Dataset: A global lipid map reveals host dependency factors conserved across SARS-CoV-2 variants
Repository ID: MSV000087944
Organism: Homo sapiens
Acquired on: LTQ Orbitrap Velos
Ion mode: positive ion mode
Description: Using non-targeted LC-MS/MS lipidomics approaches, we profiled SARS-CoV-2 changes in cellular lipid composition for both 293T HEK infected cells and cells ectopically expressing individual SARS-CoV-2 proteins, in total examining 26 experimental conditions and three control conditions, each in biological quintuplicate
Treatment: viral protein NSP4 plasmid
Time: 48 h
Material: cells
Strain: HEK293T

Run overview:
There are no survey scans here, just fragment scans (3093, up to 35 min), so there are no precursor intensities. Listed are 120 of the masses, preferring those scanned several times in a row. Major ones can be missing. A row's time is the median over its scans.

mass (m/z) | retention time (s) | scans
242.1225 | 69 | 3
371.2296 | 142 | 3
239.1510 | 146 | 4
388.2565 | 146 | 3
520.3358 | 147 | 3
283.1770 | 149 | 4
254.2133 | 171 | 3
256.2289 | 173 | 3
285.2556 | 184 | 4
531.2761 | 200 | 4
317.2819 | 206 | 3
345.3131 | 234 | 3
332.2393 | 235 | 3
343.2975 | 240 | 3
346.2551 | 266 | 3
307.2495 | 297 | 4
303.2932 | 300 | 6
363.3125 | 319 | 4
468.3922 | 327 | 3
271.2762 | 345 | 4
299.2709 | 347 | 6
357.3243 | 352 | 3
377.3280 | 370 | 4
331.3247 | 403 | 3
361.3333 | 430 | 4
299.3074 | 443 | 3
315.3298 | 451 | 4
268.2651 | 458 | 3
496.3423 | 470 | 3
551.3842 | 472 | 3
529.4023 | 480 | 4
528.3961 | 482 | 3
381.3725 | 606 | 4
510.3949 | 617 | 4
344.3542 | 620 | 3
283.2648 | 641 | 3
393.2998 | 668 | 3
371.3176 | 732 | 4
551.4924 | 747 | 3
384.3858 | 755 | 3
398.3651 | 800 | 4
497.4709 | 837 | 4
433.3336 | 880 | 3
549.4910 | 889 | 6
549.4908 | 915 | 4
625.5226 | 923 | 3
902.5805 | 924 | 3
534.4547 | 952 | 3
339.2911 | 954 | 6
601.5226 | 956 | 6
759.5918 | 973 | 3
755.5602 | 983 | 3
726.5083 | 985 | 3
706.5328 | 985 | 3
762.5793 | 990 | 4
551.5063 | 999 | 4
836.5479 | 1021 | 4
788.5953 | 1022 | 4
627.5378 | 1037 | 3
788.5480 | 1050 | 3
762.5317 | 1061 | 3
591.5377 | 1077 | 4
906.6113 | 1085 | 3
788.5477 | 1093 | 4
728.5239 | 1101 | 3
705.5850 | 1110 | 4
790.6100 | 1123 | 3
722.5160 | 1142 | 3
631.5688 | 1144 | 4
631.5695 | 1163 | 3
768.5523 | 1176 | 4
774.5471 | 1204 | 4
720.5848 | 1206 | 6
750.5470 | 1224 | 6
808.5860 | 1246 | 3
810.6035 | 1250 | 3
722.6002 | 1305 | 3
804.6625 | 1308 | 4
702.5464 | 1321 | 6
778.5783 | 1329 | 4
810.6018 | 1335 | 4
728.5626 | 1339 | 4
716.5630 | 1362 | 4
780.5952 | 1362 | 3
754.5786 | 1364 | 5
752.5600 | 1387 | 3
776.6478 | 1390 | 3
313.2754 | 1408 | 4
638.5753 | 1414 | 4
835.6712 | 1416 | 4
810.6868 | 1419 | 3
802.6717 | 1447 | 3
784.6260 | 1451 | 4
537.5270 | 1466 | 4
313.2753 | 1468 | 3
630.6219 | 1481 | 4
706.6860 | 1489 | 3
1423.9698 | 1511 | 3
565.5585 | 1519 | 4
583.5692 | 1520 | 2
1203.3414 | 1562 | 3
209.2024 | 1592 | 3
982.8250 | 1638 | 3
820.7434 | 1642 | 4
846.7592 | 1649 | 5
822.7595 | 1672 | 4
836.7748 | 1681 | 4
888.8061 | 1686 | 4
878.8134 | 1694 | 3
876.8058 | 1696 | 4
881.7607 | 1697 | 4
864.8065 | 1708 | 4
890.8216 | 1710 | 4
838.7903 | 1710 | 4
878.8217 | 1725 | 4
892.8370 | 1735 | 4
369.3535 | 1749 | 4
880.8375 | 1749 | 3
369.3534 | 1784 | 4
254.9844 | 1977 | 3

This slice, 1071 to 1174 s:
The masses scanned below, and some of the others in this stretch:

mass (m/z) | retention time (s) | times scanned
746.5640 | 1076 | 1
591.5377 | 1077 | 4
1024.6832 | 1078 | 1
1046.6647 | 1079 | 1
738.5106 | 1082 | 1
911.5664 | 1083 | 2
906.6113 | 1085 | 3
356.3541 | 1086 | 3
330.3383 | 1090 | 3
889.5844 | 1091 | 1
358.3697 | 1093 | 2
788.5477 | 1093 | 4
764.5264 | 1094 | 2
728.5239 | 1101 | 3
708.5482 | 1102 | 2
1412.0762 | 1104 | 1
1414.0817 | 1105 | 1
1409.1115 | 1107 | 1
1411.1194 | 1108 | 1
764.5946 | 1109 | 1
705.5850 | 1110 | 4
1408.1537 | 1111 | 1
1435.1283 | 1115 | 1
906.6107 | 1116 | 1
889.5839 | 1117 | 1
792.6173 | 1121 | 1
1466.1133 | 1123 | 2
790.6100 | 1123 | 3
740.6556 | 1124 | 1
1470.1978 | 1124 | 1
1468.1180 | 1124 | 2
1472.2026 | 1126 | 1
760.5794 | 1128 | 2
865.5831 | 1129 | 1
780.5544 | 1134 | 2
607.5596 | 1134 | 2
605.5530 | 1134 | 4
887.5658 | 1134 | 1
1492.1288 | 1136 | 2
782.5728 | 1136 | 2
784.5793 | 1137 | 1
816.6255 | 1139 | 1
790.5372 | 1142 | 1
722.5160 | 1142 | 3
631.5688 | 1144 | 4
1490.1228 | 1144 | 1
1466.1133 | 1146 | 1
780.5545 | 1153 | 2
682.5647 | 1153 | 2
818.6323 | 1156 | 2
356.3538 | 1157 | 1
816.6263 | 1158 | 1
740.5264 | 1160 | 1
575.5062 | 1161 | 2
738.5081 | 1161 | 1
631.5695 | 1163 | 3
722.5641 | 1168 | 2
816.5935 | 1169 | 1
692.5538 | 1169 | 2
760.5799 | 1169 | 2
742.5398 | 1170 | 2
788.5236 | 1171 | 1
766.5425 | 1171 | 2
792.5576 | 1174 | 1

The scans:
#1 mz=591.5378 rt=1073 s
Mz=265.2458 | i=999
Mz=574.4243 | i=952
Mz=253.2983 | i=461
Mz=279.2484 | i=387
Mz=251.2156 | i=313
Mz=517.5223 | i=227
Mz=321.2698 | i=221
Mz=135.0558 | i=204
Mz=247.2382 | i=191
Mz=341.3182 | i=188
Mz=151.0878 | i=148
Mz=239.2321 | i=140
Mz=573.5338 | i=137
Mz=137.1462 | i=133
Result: Best ion formula, uncertain: C38H71O4+. This scan alone may not settle the call. Some main peaks are unassigned, so the spectrum may be mixed.

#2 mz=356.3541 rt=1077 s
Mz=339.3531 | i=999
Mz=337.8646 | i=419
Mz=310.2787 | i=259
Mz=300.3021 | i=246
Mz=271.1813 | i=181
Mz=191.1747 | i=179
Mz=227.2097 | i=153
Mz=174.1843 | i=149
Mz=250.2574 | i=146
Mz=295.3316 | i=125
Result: Composition C22H46NO2+; not identified further. Some main peaks are unassigned, so the spectrum may be mixed.

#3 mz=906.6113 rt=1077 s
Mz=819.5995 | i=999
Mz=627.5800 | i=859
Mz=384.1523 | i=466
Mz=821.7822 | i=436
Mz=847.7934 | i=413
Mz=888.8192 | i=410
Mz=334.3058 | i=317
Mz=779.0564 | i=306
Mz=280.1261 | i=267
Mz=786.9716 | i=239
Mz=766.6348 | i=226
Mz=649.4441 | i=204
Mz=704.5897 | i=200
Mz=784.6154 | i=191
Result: Best ion formula, uncertain: C47H89NO13P+.

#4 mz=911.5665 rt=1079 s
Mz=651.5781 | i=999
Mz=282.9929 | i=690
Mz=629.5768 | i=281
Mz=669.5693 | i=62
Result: Best ion formula, uncertain: C47H85NaO13P+. This scan alone may not settle the call.

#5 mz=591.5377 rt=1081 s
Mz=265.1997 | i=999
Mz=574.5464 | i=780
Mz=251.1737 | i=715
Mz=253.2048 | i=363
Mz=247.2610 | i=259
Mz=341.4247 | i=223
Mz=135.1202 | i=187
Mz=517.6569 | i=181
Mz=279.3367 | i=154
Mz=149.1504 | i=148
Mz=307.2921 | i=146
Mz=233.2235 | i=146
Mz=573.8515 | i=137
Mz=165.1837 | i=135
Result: Best ion formula, uncertain: C38H71O4+. Some main peaks are unassigned, so the spectrum may be mixed.

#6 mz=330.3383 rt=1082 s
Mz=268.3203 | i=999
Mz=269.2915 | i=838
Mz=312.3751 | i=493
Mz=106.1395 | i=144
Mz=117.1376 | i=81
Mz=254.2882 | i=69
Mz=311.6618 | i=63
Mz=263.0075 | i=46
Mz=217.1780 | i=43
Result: Best ion formula, uncertain: C20H44NO2+. This scan alone may not settle the call. Some main peaks are unassigned, so the spectrum may be mixed.

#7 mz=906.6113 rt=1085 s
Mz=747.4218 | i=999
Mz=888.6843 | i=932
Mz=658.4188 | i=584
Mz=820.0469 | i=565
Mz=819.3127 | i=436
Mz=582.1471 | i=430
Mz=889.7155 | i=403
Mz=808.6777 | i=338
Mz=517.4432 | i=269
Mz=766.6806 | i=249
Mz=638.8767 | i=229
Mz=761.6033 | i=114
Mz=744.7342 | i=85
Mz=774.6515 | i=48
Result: Best ion formula, uncertain: C47H89NO13P+. Some main peaks are unassigned, so the spectrum may be mixed.

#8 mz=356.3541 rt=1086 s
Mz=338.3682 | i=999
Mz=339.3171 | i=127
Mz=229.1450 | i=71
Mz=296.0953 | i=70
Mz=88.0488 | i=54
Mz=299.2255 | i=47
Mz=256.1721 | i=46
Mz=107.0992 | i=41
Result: Composition C22H46NO2+; not identified further. Some main peaks are unassigned, so the spectrum may be mixed.

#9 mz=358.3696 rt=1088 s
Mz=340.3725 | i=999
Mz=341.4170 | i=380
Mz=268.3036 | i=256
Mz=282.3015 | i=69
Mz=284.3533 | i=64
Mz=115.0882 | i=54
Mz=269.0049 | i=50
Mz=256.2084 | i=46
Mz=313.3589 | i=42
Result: Best ion formula, uncertain: C22H48NO2+. Some main peaks are unassigned, so the spectrum may be mixed.

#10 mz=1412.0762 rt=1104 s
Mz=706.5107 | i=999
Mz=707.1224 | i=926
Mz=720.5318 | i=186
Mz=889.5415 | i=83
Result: Best ion formula, uncertain: C76H153N2O16P2+. This ion alone may not settle the call. Some main peaks are unassigned, so the spectrum may be mixed.

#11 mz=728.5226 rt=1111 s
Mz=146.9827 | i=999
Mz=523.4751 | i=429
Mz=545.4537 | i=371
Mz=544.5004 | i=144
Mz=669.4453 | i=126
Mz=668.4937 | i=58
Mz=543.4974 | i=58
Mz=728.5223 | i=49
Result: Likely formula C38H76NO8P ([M+Na]+, ion C38H76NNaO8P+). Confidence 0.90.
Assigned peaks: 146.9827 C2H5NaO4P+; 523.4751 C33H63O4+; 728.5223 C38H76NNaO8P+ (precursor)

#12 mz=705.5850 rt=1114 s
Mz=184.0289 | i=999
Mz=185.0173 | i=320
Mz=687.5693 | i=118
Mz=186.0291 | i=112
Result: Best ion formula, uncertain: C47H77O4+. This scan alone may not settle the call.

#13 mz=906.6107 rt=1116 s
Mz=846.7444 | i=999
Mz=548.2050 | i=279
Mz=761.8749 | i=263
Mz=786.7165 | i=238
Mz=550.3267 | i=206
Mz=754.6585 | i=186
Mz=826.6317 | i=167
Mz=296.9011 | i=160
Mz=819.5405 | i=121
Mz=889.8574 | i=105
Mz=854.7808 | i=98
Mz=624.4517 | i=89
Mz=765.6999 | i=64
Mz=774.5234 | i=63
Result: Best ion formula, uncertain: C47H89NO13P+. This ion alone may not settle the call. Some main peaks are unassigned, so the spectrum may be mixed.

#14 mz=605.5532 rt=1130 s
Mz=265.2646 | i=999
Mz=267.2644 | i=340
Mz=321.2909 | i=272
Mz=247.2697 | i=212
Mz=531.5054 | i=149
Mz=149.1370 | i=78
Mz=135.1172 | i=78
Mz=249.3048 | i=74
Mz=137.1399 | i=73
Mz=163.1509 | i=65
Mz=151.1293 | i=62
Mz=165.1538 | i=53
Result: Best ion formula, uncertain: C39H73O4+. Some main peaks are unassigned, so the spectrum may be mixed.

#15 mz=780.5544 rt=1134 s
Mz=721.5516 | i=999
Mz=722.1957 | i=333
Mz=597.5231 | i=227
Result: Composition C42H80NNaO8P+; not identified further. This scan alone may not settle the call.

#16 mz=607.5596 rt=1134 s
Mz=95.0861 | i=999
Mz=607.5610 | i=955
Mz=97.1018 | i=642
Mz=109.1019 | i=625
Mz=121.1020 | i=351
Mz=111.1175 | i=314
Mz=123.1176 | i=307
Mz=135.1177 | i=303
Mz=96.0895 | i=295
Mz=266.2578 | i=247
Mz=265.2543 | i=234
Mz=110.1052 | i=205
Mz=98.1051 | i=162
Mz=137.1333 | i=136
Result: Fragments with one fitting formula: 137.1333 C10H17+, 135.1177 C10H15+, 123.1176 C9H15+, 121.1020 C9H13+, 111.1175 C8H15+, 109.1019 C8H13+, 97.1018 C7H13+, 95.0861 C7H11+. Tentative formulas, best first: C41H71N2O+ 0.12. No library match.

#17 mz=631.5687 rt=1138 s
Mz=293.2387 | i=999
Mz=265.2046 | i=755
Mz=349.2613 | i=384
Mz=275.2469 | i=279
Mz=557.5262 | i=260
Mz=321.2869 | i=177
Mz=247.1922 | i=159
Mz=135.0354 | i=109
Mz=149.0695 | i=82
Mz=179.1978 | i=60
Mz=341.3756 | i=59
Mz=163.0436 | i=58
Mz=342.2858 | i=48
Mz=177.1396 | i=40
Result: Composition C41H75O4+; not identified further. This scan alone may not settle the call. Some main peaks are unassigned, so the spectrum may be mixed.

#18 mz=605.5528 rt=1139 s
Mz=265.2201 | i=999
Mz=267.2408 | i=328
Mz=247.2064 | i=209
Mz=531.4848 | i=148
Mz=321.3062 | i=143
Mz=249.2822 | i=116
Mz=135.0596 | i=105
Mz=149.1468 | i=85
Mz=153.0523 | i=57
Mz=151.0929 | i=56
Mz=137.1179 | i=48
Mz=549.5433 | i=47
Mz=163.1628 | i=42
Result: Composition C39H73O4+; not identified further. This scan alone may not settle the call. Some main peaks are unassigned, so the spectrum may be mixed.

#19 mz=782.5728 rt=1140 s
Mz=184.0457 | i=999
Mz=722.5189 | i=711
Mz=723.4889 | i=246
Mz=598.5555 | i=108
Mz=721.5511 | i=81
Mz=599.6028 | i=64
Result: Best ion formula, uncertain: C44H81NO8P+.

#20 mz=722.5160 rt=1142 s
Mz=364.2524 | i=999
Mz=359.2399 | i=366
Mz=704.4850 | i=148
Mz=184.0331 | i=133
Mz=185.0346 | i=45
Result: Best ion formula, uncertain: C41H73NO7P+. This scan alone may not settle the call.

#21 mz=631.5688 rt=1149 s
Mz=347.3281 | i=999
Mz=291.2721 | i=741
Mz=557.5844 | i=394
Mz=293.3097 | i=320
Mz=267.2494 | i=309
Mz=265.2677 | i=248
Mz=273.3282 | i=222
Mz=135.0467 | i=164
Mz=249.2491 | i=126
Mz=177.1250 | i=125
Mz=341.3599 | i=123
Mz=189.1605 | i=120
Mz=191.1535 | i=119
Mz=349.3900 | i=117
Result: Best ion formula, uncertain: C41H75O4+. This scan alone may not settle the call. Some main peaks are unassigned, so the spectrum may be mixed.

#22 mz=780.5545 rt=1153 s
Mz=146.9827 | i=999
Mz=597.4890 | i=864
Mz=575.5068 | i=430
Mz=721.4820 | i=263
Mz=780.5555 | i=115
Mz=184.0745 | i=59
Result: Likely formula C42H80NO8P ([M+Na]+, ion C42H80NNaO8P+). Confidence 0.83.
Assigned peaks: 146.9827 C2H5NaO4P+; 575.5068 C37H67O4+; 721.4820 C39H71NaO8P+ (C3H9N lost); 780.5555 C42H80NNaO8P+ (precursor)

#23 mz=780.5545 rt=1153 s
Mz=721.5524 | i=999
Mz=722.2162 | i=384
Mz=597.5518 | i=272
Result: Best ion formula, uncertain: C42H80NNaO8P+. This scan alone may not settle the call.

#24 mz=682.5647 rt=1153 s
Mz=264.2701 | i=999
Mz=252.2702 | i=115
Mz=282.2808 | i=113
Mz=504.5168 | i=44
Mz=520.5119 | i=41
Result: Likely the lipid HexCer 34:1;O2 (C40H77NO8, [M+H-H2O]+). Confidence 0.81.
Assigned peaks: 252.2702 C17H34N+; 264.2701 C18H34N+; 282.2808 C18H36NO+; 504.5168 C34H66NO+; 520.5119 C34H66NO2+

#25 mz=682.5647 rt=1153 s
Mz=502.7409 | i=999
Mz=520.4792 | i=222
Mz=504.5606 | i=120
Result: Reads as inorganic or metal-containing ion. This scan alone may not settle the call. Confidence 0.78.

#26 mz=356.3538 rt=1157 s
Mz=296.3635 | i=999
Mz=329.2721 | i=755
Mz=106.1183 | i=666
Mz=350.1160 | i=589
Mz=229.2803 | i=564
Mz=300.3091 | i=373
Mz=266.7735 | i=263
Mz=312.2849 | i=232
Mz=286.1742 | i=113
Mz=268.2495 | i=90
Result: Best ion formula, uncertain: C22H46NO2+. Some main peaks are unassigned, so the spectrum may be mixed.

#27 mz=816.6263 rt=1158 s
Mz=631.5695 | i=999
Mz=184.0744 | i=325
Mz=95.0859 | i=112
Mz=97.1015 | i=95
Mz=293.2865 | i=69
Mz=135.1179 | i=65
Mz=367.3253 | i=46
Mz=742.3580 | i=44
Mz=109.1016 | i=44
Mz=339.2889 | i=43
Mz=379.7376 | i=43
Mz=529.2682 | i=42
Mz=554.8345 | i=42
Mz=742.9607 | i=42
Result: Fragments with one fitting formula: 135.1179 C10H15+, 97.1015 C7H13+, 95.0859 C7H11+. No formula scored well. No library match.

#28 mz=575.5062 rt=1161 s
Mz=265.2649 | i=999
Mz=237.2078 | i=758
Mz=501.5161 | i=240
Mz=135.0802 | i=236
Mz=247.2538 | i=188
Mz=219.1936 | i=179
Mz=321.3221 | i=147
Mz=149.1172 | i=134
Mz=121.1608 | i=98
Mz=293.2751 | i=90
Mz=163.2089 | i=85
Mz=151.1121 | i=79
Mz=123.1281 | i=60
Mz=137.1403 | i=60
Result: Best ion formula, uncertain: C37H67O4+. This scan alone may not settle the call. Some main peaks are unassigned, so the spectrum may be mixed.

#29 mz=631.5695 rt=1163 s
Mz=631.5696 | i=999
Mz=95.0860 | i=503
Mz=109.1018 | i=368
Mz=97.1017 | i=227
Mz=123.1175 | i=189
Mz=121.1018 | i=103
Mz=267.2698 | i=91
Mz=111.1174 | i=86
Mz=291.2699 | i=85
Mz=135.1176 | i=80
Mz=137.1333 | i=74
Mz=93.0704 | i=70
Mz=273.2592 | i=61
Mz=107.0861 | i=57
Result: Likely formula C41H76O5 ([M+H-H2O]+, ion C41H75O4+). Confidence 0.88.
Assigned peaks: 93.0704 C7H9+; 95.0860 C7H11+; 97.1017 C7H13+; 107.0861 C8H11+; 109.1018 C8H13+; 111.1174 C8H15+; 121.1018 C9H13+; 123.1175 C9H15+; 135.1176 C10H15+; 137.1333 C10H17+; 267.2698 C18H35O+; 273.2592 C20H33+; 291.2699 C20H35O+; 631.5696 C41H75O4+ (precursor)

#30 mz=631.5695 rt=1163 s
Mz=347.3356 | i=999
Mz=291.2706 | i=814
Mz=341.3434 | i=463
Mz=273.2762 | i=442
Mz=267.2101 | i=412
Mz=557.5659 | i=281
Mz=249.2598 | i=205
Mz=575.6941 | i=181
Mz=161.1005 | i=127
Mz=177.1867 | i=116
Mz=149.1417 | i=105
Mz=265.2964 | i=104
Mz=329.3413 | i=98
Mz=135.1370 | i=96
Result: Best ion formula, uncertain: C41H75O4+.

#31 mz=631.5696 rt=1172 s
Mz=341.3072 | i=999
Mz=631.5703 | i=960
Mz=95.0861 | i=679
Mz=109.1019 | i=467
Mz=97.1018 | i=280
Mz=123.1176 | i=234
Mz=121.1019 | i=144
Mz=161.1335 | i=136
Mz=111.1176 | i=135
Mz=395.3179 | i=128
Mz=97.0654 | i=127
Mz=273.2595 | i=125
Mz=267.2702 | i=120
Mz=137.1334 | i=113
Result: Likely formula C41H76O5 ([M+H-H2O]+, ion C41H75O4+). Confidence 0.91.
Assigned peaks: 95.0861 C7H11+; 97.0654 C6H9O+; 97.1018 C7H13+; 109.1019 C8H13+; 111.1176 C8H15+; 121.1019 C9H13+; 123.1176 C9H15+; 137.1334 C10H17+; 161.1335 C12H17+; 267.2702 C18H35O+; 273.2595 C20H33+; 341.3072 C21H41O3+; 395.3179 C24H43O4+; 631.5703 C41H75O4+ (precursor)

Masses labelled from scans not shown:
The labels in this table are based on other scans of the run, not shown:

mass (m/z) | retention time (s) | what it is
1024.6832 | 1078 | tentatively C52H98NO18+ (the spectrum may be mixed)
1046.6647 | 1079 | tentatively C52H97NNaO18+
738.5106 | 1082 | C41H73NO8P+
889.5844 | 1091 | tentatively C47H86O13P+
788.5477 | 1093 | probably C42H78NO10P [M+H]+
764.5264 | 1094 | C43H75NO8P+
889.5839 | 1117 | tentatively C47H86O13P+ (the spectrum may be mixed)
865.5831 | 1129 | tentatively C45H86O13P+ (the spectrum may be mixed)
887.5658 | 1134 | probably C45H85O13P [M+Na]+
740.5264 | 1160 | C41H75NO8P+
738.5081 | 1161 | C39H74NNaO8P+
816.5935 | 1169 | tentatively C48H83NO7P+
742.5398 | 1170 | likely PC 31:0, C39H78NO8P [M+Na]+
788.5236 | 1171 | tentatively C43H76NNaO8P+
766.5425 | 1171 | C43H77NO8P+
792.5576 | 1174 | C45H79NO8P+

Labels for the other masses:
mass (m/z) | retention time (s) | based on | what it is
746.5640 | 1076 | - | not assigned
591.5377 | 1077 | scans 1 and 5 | tentatively C38H71O4+ (the spectrum may be mixed)
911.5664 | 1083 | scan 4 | tentatively C47H85NaO13P+
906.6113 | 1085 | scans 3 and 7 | tentatively C47H89NO13P+
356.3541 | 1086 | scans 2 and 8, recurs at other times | probably C22H46NO2+ (the spectrum may be mixed) (perhaps background, or a peak's tail)
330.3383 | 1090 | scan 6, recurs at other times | tentatively C20H44NO2+ (the spectrum may be mixed) (perhaps background, or a peak's tail)
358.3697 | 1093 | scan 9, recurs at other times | tentatively C22H48NO2+ (the spectrum may be mixed) (perhaps background, or a peak's tail)
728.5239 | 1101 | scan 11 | probably C38H76NO8P [M+Na]+
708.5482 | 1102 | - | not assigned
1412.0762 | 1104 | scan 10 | tentatively C76H153N2O16P2+ (the spectrum may be mixed)
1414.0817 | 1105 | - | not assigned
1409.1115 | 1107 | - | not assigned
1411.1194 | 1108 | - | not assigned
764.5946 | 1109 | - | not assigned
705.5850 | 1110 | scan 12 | tentatively C47H77O4+
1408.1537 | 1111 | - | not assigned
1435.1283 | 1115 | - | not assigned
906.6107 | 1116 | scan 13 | tentatively C47H89NO13P+ (the spectrum may be mixed)
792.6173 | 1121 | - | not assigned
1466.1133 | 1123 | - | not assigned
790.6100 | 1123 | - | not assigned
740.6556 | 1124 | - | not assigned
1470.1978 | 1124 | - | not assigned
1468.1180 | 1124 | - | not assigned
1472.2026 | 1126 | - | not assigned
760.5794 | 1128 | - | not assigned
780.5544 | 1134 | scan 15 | probably C42H80NNaO8P+
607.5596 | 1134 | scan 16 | not assigned
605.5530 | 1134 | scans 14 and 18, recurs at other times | tentatively C39H73O4+ (the spectrum may be mixed) (perhaps background, or a peak's tail)
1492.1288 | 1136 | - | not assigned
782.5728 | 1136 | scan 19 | tentatively C44H81NO8P+
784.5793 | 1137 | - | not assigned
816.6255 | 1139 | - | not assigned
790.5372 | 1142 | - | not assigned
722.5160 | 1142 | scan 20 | tentatively C41H73NO7P+
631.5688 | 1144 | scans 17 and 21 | probably C41H75O4+ (the spectrum may be mixed)
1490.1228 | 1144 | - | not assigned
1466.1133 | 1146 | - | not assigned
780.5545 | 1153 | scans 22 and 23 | probably C42H80NO8P [M+Na]+
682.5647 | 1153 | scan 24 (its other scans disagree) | likely HexCer 34:1;O2, C40H77NO8 [M+H-H2O]+
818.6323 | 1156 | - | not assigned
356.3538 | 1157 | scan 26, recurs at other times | tentatively C22H46NO2+ (the spectrum may be mixed) (perhaps background, or a peak's tail)
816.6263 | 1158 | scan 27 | not assigned
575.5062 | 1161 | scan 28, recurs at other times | tentatively C37H67O4+ (the spectrum may be mixed) (perhaps background, or a peak's tail)
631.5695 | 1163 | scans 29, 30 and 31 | probably C41H76O5 [M+H-H2O]+
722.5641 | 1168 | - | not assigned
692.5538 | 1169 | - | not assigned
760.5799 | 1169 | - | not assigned